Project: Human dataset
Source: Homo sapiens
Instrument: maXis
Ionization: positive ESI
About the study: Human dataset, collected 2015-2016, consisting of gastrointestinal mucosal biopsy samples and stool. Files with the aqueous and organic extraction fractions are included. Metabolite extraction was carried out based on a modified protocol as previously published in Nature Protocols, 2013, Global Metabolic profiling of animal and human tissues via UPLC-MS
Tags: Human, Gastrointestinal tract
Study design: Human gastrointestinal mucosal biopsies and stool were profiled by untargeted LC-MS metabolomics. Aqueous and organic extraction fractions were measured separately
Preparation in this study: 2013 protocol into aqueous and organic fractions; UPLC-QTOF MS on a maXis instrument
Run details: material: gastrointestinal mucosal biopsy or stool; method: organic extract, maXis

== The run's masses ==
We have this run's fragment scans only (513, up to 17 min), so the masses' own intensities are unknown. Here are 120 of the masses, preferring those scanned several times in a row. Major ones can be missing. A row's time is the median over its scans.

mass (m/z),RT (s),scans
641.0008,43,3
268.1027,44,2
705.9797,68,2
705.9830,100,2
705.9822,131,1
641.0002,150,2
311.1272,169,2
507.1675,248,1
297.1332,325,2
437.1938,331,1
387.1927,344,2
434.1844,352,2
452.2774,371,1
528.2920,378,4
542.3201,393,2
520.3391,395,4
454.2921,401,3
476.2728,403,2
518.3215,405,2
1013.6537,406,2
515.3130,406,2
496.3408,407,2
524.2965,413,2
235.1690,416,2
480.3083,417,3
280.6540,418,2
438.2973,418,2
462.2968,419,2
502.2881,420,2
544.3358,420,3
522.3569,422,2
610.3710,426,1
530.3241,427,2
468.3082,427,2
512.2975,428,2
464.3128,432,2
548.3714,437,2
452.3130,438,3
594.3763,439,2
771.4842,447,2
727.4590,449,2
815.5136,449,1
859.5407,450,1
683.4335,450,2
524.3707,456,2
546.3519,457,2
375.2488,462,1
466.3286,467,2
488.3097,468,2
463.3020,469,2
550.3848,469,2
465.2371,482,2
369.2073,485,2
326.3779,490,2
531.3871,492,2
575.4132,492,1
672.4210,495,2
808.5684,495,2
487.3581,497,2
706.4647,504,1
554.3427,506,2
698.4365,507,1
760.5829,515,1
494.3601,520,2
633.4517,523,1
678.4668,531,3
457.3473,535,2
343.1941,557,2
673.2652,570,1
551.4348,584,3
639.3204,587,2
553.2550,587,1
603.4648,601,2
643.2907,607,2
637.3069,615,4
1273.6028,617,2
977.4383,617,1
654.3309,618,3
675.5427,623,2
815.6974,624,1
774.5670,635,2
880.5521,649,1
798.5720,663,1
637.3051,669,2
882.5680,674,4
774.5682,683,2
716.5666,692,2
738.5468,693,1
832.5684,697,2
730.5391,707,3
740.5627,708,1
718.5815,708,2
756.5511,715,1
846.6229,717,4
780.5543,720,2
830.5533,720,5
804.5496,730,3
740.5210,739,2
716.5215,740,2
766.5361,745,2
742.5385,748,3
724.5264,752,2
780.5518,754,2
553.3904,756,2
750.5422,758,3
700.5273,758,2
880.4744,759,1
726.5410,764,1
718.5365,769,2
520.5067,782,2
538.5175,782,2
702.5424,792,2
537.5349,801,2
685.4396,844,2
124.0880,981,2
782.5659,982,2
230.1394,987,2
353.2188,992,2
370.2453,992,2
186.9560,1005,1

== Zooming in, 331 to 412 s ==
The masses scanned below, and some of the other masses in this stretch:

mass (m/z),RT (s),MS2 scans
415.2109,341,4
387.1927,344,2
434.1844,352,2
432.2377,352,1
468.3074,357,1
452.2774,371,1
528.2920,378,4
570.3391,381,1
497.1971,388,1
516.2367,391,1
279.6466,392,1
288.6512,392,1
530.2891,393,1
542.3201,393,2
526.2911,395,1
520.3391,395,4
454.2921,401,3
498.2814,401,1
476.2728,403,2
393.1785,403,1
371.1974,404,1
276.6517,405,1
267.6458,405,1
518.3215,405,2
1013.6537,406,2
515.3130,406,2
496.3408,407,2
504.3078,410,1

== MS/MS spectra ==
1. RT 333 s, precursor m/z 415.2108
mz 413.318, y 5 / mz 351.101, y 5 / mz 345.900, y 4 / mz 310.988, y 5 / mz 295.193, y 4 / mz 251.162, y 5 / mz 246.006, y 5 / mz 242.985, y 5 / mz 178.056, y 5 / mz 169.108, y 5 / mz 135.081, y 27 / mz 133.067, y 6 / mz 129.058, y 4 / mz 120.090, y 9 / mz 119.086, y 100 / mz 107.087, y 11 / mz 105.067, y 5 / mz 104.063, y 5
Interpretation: C24H31O6+; most likely C24H30O6 as [M+H]+. No structure assigned. A better scan would help confirm this. Estimated probability 0.70.
Assigned peaks: 251.162 C15H23O3+; 135.081 C9H11O+; 119.086 C9H11+

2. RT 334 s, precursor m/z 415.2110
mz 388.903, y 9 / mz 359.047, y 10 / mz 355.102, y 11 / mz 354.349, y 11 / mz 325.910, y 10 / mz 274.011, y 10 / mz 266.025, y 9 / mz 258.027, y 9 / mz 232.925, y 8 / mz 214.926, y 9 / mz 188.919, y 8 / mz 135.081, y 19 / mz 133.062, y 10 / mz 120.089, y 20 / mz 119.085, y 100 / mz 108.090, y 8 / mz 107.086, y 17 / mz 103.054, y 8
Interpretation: C24H31O6+; most likely C24H30O6 as [M+H]+. No structure assigned. A better scan would help confirm this. Estimated probability 0.70.
Assigned peaks: 135.081 C9H11O+; 119.085 C9H11+; 107.086 C8H11+; 103.054 C8H7+

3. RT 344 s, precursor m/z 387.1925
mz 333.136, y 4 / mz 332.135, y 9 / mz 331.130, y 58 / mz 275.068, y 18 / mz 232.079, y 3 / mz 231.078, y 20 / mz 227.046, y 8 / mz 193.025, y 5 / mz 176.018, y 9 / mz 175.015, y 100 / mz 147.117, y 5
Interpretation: Ion formula probably C19H32O6P+. Estimated probability 0.66.
Assigned peaks: 331.130 C15H24O6P+ (C4H8 lost); 275.068 C11H16O6P+; 231.078 C10H16O4P+; 227.046 C10H12O4P+; 193.025 C6H10O5P+; 175.015 C6H8O4P+; 147.117 C11H15+
Ranked candidates for C19H31O6P [M+H]+: 0.18 CC(C)(C)c1ccc(OP2(=O)OCC(CO)(CO)CO2)c(C(C)(C)C)c1 (in silico); 0.82 other

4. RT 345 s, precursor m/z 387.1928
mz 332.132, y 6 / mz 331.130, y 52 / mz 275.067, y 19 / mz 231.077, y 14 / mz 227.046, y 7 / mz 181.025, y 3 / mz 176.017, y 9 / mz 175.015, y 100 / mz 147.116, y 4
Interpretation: Ion formula probably C19H32O6P+. Estimated probability 0.66.
Assigned peaks: 331.130 C15H24O6P+ (C4H8 lost); 275.067 C11H16O6P+; 231.077 C10H16O4P+; 227.046 C10H12O4P+; 175.015 C6H8O4P+
Ranked candidates for C19H31O6P [M+H]+: 0.18 CC(C)(C)c1ccc(OP2(=O)OCC(CO)(CO)CO2)c(C(C)(C)C)c1 (in silico); 0.82 other

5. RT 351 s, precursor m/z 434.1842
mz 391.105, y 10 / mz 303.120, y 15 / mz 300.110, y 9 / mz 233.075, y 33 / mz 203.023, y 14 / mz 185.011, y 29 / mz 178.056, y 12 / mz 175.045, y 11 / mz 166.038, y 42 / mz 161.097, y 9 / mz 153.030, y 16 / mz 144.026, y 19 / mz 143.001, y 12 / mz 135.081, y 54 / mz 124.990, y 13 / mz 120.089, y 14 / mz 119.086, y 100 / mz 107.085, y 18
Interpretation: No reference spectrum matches. No confident formula. Low-mass fragments fit 119.086 C9H11+, 107.085 C8H11+.

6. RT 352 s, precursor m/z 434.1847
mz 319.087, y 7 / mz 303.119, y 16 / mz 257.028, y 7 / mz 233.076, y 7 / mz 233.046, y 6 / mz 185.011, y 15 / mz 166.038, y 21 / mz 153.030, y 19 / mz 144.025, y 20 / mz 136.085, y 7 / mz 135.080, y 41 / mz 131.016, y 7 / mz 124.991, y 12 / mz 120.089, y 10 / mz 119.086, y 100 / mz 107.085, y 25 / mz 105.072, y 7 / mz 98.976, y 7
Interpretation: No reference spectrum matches. No confident formula. Low-mass fragments fit 119.086 C9H11+, 107.085 C8H11+.

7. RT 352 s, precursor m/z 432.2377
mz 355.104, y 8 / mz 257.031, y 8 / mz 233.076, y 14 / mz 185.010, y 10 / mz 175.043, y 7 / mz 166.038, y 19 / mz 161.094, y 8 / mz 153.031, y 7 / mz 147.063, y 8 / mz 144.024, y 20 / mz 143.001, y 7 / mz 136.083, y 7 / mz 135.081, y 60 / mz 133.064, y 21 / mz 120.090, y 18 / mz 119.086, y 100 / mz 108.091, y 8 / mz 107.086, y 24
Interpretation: The ion is C24H34NO6+. Estimated probability 0.99.
Assigned peaks: 135.081 C9H11O+; 133.064 C9H9O+; 119.086 C9H11+; 107.086 C8H11+

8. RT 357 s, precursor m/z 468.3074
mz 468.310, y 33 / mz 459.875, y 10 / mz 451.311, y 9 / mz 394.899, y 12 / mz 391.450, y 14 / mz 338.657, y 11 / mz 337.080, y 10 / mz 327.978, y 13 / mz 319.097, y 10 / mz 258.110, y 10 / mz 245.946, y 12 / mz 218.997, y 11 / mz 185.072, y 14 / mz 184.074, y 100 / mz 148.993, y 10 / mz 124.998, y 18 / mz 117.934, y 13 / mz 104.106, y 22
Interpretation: LPC 14:0, C22H46NO7P, [M+H]+; lysophosphatidylcholine by its class-specific fragments.
Assigned peaks: 468.310 precursor; 258.110 C8H21NO6P+; 104.106 C5H14NO+

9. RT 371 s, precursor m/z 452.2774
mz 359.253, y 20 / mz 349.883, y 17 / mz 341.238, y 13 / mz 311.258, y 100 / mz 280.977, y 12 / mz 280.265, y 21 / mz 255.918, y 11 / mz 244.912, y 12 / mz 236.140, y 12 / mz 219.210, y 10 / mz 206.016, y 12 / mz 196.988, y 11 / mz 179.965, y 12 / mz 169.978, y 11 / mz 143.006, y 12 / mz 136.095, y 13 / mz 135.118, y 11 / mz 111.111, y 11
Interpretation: [M+H]+ of LPE 16:1, C21H42NO7P (rule-based lipid annotation). The chain is known only by its carbons and double bonds.
Assigned peaks: 311.258 C19H35O3+; 280.265 C18H34NO+; 236.140 C10H23NO3P+; 219.210 C16H27+; 135.118 C10H15+

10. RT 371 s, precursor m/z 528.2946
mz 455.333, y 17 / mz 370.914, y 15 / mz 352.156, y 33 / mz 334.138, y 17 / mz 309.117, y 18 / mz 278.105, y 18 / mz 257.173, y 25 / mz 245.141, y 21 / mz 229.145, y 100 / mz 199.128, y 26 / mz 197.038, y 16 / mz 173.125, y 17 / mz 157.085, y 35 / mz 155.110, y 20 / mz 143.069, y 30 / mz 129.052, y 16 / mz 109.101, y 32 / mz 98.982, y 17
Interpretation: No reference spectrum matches. No confident formula. Low-mass fragments fit 109.101 C8H13+.

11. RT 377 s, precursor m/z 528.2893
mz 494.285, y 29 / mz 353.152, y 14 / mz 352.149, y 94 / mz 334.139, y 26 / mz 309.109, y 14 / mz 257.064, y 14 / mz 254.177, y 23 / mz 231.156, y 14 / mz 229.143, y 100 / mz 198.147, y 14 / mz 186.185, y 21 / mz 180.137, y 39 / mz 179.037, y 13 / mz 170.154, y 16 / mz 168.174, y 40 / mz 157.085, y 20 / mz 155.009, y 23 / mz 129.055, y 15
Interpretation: Ion formula probably C23H47NO10P+. Estimated probability 0.65.
Assigned peaks: 352.149 C14H27NO7P+; 309.109 C12H22O7P+; 257.064 C11H13O7+; 229.143 C12H21O4+; 198.147 C11H20NO2+; 186.185 C11H24NO+; 180.137 C11H18NO+; 170.154 C10H20NO+; 168.174 C11H22N+; 157.085 C8H13O3+; 155.009 C3H8O5P+; 129.055 C6H9O3+

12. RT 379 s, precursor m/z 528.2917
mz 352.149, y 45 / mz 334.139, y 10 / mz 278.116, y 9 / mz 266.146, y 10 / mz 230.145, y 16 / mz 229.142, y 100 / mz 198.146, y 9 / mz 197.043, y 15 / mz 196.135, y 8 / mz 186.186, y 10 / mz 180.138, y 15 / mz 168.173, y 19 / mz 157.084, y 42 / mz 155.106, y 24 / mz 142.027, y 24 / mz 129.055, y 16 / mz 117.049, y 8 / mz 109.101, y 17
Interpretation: Ion formula probably C23H47NO10P+. Estimated probability 0.65.
Assigned peaks: 352.149 C14H27NO7P+; 229.142 C12H21O4+; 197.043 C9H9O5+; 186.186 C11H24NO+; 180.138 C11H18NO+; 168.173 C11H22N+; 157.084 C8H13O3+; 155.106 C9H15O2+; 129.055 C6H9O3+; 109.101 C8H13+

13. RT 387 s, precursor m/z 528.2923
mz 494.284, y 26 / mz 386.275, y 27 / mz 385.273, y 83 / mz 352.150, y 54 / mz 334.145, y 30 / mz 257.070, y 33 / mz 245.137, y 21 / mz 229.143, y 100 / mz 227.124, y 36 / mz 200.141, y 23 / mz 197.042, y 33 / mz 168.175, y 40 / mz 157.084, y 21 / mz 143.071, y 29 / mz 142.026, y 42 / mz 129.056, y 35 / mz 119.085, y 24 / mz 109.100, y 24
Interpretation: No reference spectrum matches. No confident formula. Low-mass fragments fit 168.175 C11H22N+, 119.085 C9H11+.

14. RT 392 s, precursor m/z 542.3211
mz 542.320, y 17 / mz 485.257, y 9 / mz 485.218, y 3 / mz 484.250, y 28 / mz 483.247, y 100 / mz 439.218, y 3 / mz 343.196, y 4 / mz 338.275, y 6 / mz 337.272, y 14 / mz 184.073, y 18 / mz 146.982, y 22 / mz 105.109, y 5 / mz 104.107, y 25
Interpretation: C26H50NNaO7P+; most likely C26H50NO7P as [M+Na]+. No structure assigned. Estimated probability 0.97. Class: Glycerophospholipids.
Assigned peaks: 542.320 precursor; 483.247 C23H41NaO7P+ (C3H9N lost); 146.982 C2H5NaO4P+; 104.107 C5H14NO+

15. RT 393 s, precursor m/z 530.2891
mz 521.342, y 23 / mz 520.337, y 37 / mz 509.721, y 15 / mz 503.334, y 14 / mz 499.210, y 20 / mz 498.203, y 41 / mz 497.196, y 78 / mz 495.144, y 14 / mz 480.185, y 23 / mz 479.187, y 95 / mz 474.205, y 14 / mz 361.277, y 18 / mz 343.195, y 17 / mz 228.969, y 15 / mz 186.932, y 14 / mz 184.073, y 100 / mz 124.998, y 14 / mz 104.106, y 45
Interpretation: Ion formula probably C24H46NNaO8P+. A better scan would help confirm this. Some main peaks are unassigned, so the spectrum may be mixed.

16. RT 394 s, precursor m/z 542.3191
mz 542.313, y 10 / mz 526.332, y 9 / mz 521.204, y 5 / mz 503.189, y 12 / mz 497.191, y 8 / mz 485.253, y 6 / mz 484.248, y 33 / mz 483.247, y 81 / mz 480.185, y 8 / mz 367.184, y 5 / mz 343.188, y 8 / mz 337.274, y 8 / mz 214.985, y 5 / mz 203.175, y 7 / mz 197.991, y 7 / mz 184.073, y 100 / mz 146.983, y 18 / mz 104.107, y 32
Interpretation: The ion is C26H50NNaO7P+. Estimated probability 0.97. Class: Glycerophospholipids.
Assigned peaks: 483.247 C23H41NaO7P+ (C3H9N lost); 343.188 C14H32O7P+; 337.274 C21H37O3+; 197.991 C5H6NNaO4P+; 146.983 C4H4O4P+; 104.107 C5H14NO+

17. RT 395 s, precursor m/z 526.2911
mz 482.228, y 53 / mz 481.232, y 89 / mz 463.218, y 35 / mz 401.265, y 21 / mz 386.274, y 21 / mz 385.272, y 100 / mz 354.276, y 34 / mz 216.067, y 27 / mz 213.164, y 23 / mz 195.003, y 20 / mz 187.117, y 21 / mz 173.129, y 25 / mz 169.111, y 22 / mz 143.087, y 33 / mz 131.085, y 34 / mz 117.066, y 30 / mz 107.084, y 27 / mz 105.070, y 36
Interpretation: [M+H]+ of LPE 22:6, C27H44NO7P (rule-based lipid annotation).
Assigned peaks: 482.228 C24H37NO7P+ (C3H8 lost); 481.232 C25H38O7P+ (C2H7N lost); 385.272 C25H37O3+; 213.164 C16H21+; 131.085 C10H11+; 107.084 C8H11+; 105.070 C8H9+

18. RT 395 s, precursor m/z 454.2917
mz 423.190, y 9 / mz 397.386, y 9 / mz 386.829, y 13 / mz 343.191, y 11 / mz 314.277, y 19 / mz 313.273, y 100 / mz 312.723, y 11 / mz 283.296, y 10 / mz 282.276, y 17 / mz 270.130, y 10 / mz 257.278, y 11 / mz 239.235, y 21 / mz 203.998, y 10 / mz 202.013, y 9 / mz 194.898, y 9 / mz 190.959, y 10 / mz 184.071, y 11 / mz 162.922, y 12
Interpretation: The ion is C21H45NO7P+. Estimated probability 0.90. Class: Glycerophospholipids.
Assigned peaks: 313.273 C19H37O3+; 239.235 C16H31O+

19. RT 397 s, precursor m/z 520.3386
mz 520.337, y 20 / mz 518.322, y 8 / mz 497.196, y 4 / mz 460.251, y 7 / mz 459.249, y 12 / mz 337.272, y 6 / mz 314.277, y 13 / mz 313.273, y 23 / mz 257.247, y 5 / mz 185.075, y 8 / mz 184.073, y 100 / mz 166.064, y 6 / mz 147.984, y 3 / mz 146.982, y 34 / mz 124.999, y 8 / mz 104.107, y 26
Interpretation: Appears at about the same time as scan 14, and together they fit one molecule, C26H50NO7P, as [M+Na]+ there and [M+H]+ here. The ion is then C26H51NO7P+.
Assigned peaks: 520.337 precursor; 337.272 C21H37O3+; 313.273 C19H37O3+; 257.247 C16H33O2+; 124.999 C2H6O4P+; 104.107 C5H14NO+

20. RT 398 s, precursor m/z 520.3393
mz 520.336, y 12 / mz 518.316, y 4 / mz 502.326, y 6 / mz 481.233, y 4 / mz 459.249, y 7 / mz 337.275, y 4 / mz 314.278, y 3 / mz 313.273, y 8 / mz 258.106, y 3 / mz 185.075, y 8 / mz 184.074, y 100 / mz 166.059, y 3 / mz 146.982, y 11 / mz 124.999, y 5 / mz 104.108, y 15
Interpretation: Elutes with scan 14, and together they fit one molecule, C26H50NO7P, as [M+Na]+ there and [M+H]+ here. That would make the ion C26H51NO7P+.
Assigned peaks: 520.336 precursor; 502.326 C26H49NO6P+ (H2O lost); 313.273 C19H37O3+; 124.999 C2H6O4P+; 104.108 C5H14NO+

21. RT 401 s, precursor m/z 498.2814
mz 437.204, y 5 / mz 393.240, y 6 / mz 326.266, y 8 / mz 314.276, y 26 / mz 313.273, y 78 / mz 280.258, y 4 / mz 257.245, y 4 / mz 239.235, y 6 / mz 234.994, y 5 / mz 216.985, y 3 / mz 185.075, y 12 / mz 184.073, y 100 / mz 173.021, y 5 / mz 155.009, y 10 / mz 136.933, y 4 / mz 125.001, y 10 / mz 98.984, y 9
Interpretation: Probably LPS 16:0, C22H44NO9P, as [M+H]+. Estimated probability 0.88.
Assigned peaks: 393.240 C19H38O6P+; 326.266 C19H36NO3+; 313.273 C19H37O3+; 239.235 C16H31O+; 173.021 C3H10O6P+; 155.009 C3H8O5P+; 125.001 C2H6O4P+; 98.984 H4O4P+

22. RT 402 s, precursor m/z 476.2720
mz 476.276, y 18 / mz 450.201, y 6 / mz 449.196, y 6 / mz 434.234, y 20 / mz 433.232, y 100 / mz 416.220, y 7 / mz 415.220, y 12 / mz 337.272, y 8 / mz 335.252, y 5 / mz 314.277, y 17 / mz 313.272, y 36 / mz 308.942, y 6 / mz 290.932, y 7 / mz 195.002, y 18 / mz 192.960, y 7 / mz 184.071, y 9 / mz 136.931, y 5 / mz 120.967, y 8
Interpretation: Tentative: LPE 16:0 (C21H44NO7P, [M+Na]+).
Assigned peaks: 476.276 precursor; 433.232 C19H39NaO7P+ (C2H5N lost); 415.220 C19H37NaO6P+ (C2H7NO lost); 335.252 C19H36NaO3+; 313.272 C19H37O3+; 195.002 C3H9NaO6P+; 120.967 C2H2O4P+

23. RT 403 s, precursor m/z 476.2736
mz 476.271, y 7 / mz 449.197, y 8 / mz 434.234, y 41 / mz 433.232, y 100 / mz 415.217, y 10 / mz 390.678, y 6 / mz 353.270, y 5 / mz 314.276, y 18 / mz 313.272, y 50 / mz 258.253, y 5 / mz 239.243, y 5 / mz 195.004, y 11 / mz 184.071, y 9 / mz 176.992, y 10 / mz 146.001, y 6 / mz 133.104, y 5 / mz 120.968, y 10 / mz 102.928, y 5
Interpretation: Probably LPE 16:0, C21H44NO7P, as [M+Na]+. Estimated probability 0.89.
Assigned peaks: 476.271 precursor; 433.232 C19H39NaO7P+ (C2H5N lost); 415.217 C19H37NaO6P+ (C2H7NO lost); 313.272 C19H37O3+; 176.992 C3H7NaO5P+; 146.001 C4H5NO3P+; 120.968 C2H2O4P+

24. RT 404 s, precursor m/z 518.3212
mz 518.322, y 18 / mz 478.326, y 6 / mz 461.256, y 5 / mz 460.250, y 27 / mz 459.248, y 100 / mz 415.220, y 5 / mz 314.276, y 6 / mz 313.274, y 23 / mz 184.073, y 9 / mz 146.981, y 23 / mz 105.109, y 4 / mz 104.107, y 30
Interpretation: [M+Na]+ of LPC 16:0, C24H50NO7P. Estimated probability 0.96.
Assigned peaks: 518.322 precursor; 459.248 C21H41NaO7P+ (C3H9N lost); 415.220 C19H37NaO6P+; 313.274 C19H37O3+; 146.981 C2H5NaO4P+; 104.107 C5H14NO+

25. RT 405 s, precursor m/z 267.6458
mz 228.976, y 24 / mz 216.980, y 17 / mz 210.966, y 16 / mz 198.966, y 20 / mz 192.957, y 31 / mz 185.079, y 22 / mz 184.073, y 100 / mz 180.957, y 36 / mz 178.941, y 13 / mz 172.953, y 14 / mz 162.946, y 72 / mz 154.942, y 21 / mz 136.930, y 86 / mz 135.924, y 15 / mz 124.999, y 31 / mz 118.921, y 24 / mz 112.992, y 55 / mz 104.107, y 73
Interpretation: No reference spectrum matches. No confident formula.

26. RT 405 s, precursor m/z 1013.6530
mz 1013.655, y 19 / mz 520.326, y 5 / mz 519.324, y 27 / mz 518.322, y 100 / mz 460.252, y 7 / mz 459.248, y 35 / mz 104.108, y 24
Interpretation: Appears at about the same time as scan 24, and the two masses fit one molecule, C24H50NO7P, as [M+Na]+ there and [2M+Na]+ here. That would make the ion C48H100N2NaO14P2+.
Assigned peaks: 1013.655 precursor; 104.108 C5H14NO+

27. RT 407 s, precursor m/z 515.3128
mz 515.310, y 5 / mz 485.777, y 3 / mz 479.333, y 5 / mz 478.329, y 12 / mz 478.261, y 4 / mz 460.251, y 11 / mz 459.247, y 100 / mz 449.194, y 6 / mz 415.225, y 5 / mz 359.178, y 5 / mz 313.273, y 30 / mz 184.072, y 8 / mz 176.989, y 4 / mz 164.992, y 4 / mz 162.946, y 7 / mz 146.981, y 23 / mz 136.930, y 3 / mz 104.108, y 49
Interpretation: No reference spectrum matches. No confident formula. Neutral losses: C4H8 to 459.247. Low-mass fragments fit 104.108 C5H14NO+.

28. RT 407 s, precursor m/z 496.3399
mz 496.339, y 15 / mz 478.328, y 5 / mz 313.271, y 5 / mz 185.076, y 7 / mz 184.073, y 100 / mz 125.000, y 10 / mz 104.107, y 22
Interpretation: Comes out with scan 24, and the two masses fit one molecule, C24H50NO7P, as [M+Na]+ there and [M+H]+ here. Fragments are those of a lysophosphatidylcholine. Mass fits LPC 16:0, C24H50NO7P, as [M+H]+.
Assigned peaks: 496.339 precursor; 478.328 C24H49NO6P+ (H2O lost); 313.271 C19H37O3+; 125.000 C2H6O4P+; 104.107 C5H14NO+

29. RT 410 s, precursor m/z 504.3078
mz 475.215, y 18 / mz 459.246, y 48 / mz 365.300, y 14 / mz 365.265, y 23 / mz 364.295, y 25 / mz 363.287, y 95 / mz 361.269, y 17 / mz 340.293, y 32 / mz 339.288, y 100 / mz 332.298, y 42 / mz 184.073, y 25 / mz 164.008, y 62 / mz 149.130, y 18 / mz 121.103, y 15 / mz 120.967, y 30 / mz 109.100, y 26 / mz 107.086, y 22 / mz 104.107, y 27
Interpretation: Ion formula probably C25H47NO7P+. Estimated probability 0.66.
Assigned peaks: 459.246 C23H40O7P+ (C2H7N lost); 365.265 C22H37O4+; 364.295 C19H43NO3P+; 363.287 C23H39O3+; 339.288 C21H39O3+; 109.100 C8H13+; 107.086 C8H11+; 104.107 C5H14NO+

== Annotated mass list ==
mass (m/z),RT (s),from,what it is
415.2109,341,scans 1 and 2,probably C24H30O6 [M+H]+
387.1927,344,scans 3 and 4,tentatively C19H32O6P+
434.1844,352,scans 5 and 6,unassigned
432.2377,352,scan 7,C24H34NO6+
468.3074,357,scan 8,"LPC 14:0, C22H46NO7P [M+H]+"
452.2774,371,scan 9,"LPE 16:1, C21H42NO7P [M+H]+"
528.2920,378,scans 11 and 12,tentatively C23H47NO10P+
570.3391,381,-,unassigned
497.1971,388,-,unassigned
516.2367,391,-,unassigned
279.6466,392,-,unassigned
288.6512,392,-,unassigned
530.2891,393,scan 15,tentatively C24H46NNaO8P+ (the spectrum may be mixed)
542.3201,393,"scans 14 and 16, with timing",probably [M+Na]+ of the molecule that gives 520.3391 (C26H50NO7P)
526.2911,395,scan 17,"LPE 22:6, C27H44NO7P [M+H]+"
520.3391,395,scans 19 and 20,probably C26H50NO7P [M+H]+
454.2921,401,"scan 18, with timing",probably [M+H]+ of the molecule that gives 476.2728 (likely LPE 16:0)
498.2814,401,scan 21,"likely LPS 16:0, C22H44NO9P [M+H]+"
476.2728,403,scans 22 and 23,"likely LPE 16:0, C21H44NO7P [M+Na]+"
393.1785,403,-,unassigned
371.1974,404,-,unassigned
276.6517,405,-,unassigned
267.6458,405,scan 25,unassigned
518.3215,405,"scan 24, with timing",probably [M+Na]+ of the molecule that gives 496.3408 (LPC 16:0)
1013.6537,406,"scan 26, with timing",probably [2M+Na]+ of the molecule that gives 496.3408 (LPC 16:0)
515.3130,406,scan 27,unassigned
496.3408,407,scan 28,"LPC 16:0, C24H50NO7P [M+H]+"
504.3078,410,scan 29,tentatively C25H47NO7P+

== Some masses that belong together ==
- At 395 s, 2 masses probably come from one molecule, C26H50NO7P: 520.3391 [M+H]+ and 542.3201 [M+Na]+.
- At 403 s, 2 masses probably come from one molecule, likely LPE 16:0 (C21H44NO7P): 476.2728 [M+Na]+ and 454.2921 [M+H]+.
- At 407 s, 3 masses probably come from one molecule, LPC 16:0 (C24H50NO7P): 496.3408 [M+H]+, 518.3215 [M+Na]+ and 1013.6537 [2M+Na]+.